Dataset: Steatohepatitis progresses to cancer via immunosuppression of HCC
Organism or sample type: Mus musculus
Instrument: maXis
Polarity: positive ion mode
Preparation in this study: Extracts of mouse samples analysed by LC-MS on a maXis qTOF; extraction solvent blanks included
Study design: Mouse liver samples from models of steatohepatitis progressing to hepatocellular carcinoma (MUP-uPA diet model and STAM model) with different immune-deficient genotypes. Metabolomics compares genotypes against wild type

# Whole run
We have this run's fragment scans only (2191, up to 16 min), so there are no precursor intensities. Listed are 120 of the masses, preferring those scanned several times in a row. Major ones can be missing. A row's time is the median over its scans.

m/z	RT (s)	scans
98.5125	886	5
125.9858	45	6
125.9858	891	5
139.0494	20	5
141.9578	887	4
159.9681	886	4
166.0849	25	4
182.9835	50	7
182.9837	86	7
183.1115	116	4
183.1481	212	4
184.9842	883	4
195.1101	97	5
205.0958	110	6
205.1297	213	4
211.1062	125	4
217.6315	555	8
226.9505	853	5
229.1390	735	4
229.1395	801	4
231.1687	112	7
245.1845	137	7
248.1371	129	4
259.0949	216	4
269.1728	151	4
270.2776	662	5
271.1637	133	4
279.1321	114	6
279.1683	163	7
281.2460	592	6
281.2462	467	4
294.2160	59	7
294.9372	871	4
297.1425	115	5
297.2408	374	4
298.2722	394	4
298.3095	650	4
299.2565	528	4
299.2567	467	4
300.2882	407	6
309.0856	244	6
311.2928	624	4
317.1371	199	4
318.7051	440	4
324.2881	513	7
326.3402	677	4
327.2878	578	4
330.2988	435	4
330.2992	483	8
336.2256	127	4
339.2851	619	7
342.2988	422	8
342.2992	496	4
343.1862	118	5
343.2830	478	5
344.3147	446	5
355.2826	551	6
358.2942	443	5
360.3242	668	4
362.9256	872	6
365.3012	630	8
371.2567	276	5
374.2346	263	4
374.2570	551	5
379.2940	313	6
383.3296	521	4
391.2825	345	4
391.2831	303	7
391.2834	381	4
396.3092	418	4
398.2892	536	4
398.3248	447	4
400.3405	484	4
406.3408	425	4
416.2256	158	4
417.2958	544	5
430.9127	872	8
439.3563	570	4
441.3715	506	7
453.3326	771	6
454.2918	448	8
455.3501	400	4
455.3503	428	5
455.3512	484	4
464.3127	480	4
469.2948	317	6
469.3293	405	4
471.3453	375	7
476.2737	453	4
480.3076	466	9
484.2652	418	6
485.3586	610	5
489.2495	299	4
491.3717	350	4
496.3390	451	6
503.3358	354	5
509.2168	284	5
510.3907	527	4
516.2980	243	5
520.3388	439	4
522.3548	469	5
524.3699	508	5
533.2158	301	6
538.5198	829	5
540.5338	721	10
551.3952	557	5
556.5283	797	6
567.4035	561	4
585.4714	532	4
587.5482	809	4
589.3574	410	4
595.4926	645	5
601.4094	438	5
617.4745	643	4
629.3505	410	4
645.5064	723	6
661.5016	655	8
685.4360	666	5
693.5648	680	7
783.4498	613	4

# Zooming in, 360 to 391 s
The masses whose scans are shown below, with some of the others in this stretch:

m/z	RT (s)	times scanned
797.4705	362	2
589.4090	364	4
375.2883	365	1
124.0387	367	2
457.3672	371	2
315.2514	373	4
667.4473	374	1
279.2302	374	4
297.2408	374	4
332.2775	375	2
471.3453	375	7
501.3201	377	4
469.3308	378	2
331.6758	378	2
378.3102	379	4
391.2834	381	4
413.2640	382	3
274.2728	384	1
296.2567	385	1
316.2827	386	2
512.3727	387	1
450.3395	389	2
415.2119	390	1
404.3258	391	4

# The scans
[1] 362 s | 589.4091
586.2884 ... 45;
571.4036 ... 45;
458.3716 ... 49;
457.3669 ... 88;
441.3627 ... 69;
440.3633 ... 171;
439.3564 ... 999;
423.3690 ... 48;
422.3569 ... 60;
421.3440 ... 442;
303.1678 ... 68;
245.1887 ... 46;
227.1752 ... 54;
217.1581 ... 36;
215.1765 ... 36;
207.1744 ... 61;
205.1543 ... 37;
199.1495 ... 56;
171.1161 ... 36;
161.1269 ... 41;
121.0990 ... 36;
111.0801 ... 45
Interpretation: C35H57O7+; most likely C35H56O7 as [M+H]+. No structure assigned.
Assigned peaks: 111.0801 C7H11O+ | 207.1744 C14H23O+ | 245.1887 C17H25O+ | 421.3440 C30H45O+ | 439.3564 C30H47O2+ | 457.3669 C30H49O3+

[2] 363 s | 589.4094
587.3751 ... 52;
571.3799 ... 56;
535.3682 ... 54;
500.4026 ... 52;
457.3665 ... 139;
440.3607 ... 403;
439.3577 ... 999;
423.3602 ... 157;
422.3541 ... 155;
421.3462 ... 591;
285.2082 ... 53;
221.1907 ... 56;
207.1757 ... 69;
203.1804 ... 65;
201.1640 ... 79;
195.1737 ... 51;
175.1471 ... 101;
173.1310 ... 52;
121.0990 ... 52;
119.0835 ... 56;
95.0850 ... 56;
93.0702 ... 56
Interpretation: C35H57O7+; most likely C35H56O7 as [M+H]+. No structure assigned.
Assigned peaks: 93.0702 C7H9+ | 95.0850 C7H11+ | 119.0835 C9H11+ | 173.1310 C13H17+ | 175.1471 C13H19+ | 195.1737 C13H23O+ | 201.1640 C15H21+ | 203.1804 C15H23+ | 221.1907 C15H25O+ | 421.3462 C30H45O+ | 423.3602 C30H47O+ | 439.3577 C30H47O2+ | 457.3665 C30H49O3+

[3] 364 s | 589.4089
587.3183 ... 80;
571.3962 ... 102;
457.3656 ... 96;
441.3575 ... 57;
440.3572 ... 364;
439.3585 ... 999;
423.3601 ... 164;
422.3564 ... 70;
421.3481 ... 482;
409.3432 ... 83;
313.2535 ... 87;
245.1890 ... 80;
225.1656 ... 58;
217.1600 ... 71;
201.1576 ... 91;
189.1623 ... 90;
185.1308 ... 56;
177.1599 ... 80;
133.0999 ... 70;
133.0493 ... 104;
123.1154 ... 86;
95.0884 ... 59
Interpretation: C35H57O7+; most likely C35H56O7 as [M+H]+. No structure assigned.
Assigned peaks: 123.1154 C9H15+ | 133.0493 C5H9O4+ | 133.0999 C10H13+ | 185.1308 C14H17+ | 189.1623 C14H21+ | 245.1890 C17H25O+ | 313.2535 C22H33O+ | 409.3432 C29H45O+ | 423.3601 C30H47O+ | 439.3585 C30H47O2+ | 441.3575 C26H49O5+ | 457.3656 C30H49O3+ | 571.3962 C35H55O6+

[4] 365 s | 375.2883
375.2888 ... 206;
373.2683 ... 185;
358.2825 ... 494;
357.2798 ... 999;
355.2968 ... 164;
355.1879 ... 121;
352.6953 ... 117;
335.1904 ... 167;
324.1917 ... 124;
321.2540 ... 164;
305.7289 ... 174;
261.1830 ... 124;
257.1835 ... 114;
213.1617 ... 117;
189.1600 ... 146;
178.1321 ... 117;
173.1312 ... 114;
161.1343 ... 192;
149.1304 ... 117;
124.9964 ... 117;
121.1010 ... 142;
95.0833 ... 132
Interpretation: Composition C24H39O3+; not identified further.

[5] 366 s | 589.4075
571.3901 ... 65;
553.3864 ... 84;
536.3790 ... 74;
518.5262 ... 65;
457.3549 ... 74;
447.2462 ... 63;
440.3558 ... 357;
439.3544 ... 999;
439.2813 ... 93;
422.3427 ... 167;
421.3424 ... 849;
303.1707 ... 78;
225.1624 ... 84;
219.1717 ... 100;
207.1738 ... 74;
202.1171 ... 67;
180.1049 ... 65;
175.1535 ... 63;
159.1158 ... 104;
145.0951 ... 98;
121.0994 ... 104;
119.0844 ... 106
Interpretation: Best ion formula, uncertain: C35H57O7+.
Assigned peaks: 119.0844 C9H11+ | 121.0994 C9H13+ | 159.1158 C12H15+ | 207.1738 C14H23O+ | 219.1717 C15H23O+ | 225.1624 C17H21+ | 303.1707 C22H23O+ | 421.3424 C30H45O+ | 439.3544 C30H47O2+ | 457.3549 C26H49O6+ | 553.3864 C35H53O5+

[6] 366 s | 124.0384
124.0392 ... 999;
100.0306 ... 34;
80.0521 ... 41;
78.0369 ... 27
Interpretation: Composition C6H6NO2+; not identified further. A better scan would help confirm this.

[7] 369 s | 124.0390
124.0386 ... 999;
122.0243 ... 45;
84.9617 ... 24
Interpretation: Composition C6H6NO2+; not identified further. A better scan would help confirm this.

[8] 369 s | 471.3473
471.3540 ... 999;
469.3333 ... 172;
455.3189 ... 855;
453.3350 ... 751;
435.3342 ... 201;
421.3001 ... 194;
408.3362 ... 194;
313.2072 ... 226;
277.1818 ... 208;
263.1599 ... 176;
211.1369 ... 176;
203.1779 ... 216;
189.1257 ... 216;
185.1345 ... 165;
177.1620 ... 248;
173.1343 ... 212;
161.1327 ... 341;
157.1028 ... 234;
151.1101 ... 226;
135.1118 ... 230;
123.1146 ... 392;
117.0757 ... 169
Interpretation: Losses from the precursor: H2O to 453.3350. Small ions: 161.1327 C12H17+. No confident formula. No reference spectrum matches.

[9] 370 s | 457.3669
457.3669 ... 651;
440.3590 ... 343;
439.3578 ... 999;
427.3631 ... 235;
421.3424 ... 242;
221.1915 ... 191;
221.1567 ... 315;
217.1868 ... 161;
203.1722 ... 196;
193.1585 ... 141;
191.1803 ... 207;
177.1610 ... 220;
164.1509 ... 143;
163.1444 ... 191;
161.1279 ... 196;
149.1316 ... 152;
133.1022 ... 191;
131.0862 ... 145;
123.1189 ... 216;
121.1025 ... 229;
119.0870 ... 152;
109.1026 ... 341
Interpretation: Composition C30H49O3+; not identified further.

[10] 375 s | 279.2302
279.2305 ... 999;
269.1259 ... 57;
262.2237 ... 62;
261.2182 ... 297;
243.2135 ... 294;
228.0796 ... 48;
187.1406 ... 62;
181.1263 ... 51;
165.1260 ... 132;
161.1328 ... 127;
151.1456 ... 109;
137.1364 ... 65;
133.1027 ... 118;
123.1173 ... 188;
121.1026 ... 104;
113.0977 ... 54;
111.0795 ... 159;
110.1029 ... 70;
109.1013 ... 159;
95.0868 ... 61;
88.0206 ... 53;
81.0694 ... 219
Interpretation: Composition C18H31O2+; not identified further. Possibly formed in the source.

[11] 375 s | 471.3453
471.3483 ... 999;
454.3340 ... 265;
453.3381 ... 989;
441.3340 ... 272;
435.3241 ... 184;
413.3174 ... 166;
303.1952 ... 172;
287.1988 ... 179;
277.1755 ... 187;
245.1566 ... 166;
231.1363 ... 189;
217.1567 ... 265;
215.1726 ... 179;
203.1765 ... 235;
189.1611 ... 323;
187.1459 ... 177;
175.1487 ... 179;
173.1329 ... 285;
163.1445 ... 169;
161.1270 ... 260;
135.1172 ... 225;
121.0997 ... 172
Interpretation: C30H47O4+; most likely C30H46O4 as [M+H]+. No structure assigned.
Assigned peaks: 121.0997 C9H13+ | 135.1172 C10H15+ | 173.1329 C13H17+ | 175.1487 C13H19+ | 187.1459 C14H19+ | 189.1611 C14H21+ | 217.1567 C15H21O+ | 231.1363 C15H19O2+ | 287.1988 C19H27O2+ | 303.1952 C19H27O3+ | 435.3241 C30H43O2+ | 441.3340 C29H45O3+ | 453.3381 C30H45O3+ | 471.3483 C30H47O4+ precursor

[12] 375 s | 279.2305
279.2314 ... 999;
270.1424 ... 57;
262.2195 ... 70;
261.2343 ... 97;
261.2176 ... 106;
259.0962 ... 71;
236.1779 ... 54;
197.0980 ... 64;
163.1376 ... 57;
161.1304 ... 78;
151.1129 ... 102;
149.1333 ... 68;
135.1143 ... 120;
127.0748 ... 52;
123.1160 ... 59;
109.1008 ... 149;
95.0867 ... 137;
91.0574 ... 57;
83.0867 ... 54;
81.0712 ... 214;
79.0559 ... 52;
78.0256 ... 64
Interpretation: Small ions: 149.1333 C11H17+, 109.1008 C8H13+, 95.0867 C7H11+, 83.0867 C6H11+. No confident formula. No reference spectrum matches.

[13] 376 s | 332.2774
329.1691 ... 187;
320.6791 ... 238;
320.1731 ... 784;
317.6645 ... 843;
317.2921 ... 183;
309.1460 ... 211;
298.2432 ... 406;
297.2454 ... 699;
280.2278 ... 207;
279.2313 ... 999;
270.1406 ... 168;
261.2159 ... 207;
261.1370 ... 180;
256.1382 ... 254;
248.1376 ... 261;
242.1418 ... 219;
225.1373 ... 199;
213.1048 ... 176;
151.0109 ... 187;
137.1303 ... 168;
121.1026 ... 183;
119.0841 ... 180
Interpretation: Best ion formula, uncertain: C18H38NO4+. Some main peaks are unassigned, so the spectrum may be mixed.

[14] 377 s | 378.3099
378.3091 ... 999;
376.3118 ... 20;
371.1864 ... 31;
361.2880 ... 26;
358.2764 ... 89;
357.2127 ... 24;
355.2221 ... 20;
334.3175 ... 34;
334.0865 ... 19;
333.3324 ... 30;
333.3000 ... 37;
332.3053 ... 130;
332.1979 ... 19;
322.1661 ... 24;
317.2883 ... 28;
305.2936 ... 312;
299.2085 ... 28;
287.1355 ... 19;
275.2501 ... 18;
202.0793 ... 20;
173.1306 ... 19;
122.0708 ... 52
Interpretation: C22H40N3O2+; most likely C22H39N3O2 as [M+H]+. No structure assigned. A better scan would help confirm this.
Chance of each structure for C22H39N3O2 [M+H]+: CCCCCCCCCCCCCCCC1NC(C(=O)O)Cc2[nH]cnc21 (in silico): 17% | other: 83%
Assigned peaks: 122.0708 C6H8N3+ | 173.1306 C13H17+ | 305.2936 C20H37N2+ | 332.3053 C21H38N3+ | 334.3175 C21H40N3+ | 378.3091 C22H40N3O2+ precursor

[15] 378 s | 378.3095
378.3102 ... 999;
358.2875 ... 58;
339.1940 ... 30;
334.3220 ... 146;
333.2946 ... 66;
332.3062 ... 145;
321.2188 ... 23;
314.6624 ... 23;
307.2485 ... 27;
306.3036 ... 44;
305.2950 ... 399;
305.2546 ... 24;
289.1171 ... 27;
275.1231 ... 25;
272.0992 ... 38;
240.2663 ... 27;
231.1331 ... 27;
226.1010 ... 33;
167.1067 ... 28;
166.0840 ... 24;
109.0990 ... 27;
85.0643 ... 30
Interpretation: C22H40N3O2+; most likely C22H39N3O2 as [M+H]+. No structure assigned. Class: Carboxylic acids and derivatives. A better scan would help confirm this.
Chance of each structure for C22H39N3O2 [M+H]+: CCCCCCCCCCCCCCCC1NC(C(=O)O)Cc2[nH]cnc21 (in silico): 17% | other: 83%
Assigned peaks: 85.0643 C5H9O+ | 166.0840 C9H12NO2+ | 167.1067 C10H15O2+ | 240.2663 C16H34N+ | 305.2546 C19H33N2O+ | 305.2950 C20H37N2+ | 332.3062 C21H38N3+ | 334.3220 C21H40N3+ | 378.3102 C22H40N3O2+ precursor

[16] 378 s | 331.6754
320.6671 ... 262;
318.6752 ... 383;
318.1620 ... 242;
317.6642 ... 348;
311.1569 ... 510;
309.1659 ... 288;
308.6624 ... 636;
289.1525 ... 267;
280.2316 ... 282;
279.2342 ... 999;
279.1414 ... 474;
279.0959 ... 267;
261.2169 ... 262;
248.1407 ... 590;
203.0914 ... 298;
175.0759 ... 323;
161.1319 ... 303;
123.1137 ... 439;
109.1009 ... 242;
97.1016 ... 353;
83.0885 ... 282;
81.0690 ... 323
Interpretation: Small ions: 109.1009 C8H13+, 97.1016 C7H13+. No confident formula. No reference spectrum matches.

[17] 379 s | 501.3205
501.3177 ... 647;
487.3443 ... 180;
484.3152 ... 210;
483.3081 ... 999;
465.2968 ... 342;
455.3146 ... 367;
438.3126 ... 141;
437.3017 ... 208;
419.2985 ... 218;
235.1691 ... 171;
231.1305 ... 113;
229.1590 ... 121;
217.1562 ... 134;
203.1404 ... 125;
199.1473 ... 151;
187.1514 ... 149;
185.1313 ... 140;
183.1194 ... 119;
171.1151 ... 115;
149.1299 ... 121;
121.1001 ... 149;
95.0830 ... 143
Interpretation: C30H45O6+; most likely C30H44O6 as [M+H]+. No structure assigned.
Assigned peaks: 121.1001 C9H13+ | 171.1151 C13H15+ | 185.1313 C14H17+ | 199.1473 C15H19+ | 203.1404 C14H19O+ | 217.1562 C15H21O+ | 229.1590 C16H21O+ | 235.1691 C15H23O2+ | 437.3017 C29H41O3+ | 455.3146 C29H43O4+ | 465.2968 C30H41O4+ | 483.3081 C30H43O5+ | 501.3177 C30H45O6+ precursor

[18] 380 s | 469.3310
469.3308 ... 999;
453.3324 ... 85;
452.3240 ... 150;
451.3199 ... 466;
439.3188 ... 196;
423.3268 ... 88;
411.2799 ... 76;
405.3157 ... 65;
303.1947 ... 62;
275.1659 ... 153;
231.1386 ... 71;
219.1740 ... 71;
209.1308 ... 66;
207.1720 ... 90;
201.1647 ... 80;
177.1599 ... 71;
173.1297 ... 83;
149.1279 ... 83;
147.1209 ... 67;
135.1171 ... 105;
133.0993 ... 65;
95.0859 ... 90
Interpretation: Best ion formula, uncertain: C30H45O4+.
Assigned peaks: 95.0859 C7H11+ | 133.0993 C10H13+ | 135.1171 C10H15+ | 201.1647 C15H21+ | 207.1720 C14H23O+ | 209.1308 C16H17+ | 219.1740 C15H23O+ | 231.1386 C15H19O2+ | 303.1947 C19H27O3+ | 405.3157 C29H41O+ | 423.3268 C29H43O2+ | 439.3188 C29H43O3+ | 451.3199 C30H43O3+ | 469.3308 C30H45O4+ precursor

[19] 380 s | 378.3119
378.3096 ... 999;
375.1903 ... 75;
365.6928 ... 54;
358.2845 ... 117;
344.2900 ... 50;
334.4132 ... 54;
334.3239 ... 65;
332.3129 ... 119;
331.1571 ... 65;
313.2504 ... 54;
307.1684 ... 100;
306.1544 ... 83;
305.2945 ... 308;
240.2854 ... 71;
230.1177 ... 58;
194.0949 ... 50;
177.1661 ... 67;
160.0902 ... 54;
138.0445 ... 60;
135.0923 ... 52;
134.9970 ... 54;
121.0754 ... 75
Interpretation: Best ion formula, uncertain: C22H40N3O2+. A better scan would help confirm this.

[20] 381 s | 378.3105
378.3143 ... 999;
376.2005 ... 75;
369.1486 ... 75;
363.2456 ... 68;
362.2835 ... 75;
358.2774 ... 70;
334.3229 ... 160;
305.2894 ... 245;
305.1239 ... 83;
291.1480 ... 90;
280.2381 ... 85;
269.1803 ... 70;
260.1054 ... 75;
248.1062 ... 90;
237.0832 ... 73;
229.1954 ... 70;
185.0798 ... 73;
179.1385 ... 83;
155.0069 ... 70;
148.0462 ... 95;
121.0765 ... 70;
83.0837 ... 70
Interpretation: Losses from the precursor: CO2 to 334.3229. Small ions: 83.0837 C6H11+. No confident formula. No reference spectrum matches.

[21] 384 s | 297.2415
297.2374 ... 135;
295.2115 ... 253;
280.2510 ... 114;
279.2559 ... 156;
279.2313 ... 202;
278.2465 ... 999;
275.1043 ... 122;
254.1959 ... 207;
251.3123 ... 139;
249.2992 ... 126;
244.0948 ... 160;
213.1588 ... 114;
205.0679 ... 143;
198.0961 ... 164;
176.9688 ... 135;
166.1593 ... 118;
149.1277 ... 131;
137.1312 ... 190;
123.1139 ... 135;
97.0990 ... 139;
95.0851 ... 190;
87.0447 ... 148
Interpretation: Best ion formula, uncertain: C18H33O3+. Some main peaks are unassigned, so the spectrum may be mixed.

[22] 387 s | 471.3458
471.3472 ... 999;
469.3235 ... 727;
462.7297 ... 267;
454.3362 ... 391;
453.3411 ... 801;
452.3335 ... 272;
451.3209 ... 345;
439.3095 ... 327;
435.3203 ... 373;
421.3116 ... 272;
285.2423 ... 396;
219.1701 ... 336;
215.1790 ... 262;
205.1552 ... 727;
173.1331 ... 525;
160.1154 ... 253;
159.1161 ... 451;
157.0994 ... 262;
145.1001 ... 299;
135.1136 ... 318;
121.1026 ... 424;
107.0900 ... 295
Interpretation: Best ion formula, uncertain: C30H47O4+.

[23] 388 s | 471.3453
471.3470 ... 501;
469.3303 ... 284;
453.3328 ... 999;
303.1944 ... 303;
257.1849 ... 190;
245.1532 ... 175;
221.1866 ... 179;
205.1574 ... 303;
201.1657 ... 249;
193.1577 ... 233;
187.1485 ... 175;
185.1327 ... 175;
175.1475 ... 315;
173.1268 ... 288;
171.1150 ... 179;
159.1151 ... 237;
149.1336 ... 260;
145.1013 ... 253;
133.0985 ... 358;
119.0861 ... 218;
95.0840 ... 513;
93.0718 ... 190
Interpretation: C30H47O4+; most likely C30H46O4 as [M+H]+. No structure assigned.

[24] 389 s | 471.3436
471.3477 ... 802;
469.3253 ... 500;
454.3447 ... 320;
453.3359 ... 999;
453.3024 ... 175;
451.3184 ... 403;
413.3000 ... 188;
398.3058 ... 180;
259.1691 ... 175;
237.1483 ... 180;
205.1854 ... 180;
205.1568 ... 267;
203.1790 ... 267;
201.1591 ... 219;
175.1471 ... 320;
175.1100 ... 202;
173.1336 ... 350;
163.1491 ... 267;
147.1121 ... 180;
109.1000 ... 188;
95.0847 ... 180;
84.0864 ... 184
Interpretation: C30H47O4+; most likely C30H46O4 as [M+H]+. No structure assigned.

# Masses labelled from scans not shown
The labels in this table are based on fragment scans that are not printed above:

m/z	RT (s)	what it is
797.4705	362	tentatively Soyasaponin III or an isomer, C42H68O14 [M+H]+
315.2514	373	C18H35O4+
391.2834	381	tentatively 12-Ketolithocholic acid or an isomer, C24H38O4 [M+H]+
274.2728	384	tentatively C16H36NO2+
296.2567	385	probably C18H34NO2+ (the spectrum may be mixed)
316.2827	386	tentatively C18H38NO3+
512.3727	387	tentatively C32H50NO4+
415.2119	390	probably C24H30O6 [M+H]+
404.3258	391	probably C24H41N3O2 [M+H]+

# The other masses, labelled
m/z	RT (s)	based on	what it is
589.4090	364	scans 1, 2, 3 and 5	probably C35H56O7 [M+H]+
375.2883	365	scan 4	probably C24H39O3+
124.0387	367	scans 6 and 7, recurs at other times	probably C6H6NO2+ (perhaps background, or a peak's tail)
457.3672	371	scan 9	probably C30H49O3+
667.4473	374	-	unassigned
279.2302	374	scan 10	probably C18H31O2+
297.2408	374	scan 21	tentatively C18H33O3+ (the spectrum may be mixed)
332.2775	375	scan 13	tentatively C18H38NO4+ (the spectrum may be mixed)
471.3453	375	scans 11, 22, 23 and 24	probably C30H46O4 [M+H]+
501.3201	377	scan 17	probably C30H44O6 [M+H]+
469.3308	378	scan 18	tentatively C30H45O4+
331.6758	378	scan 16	unassigned
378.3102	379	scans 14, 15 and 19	probably C22H39N3O2 [M+H]+
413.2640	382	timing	probably [M+Na]+ of the molecule that gives 391.2834 (tentatively 12-Ketolithocholic acid or an isomer)
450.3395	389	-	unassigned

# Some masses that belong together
- At 381 s, 2 masses probably come from one molecule, tentatively 12-Ketolithocholic acid or an isomer (C24H38O4): 391.2834 [M+H]+ and 413.2640 [M+Na]+.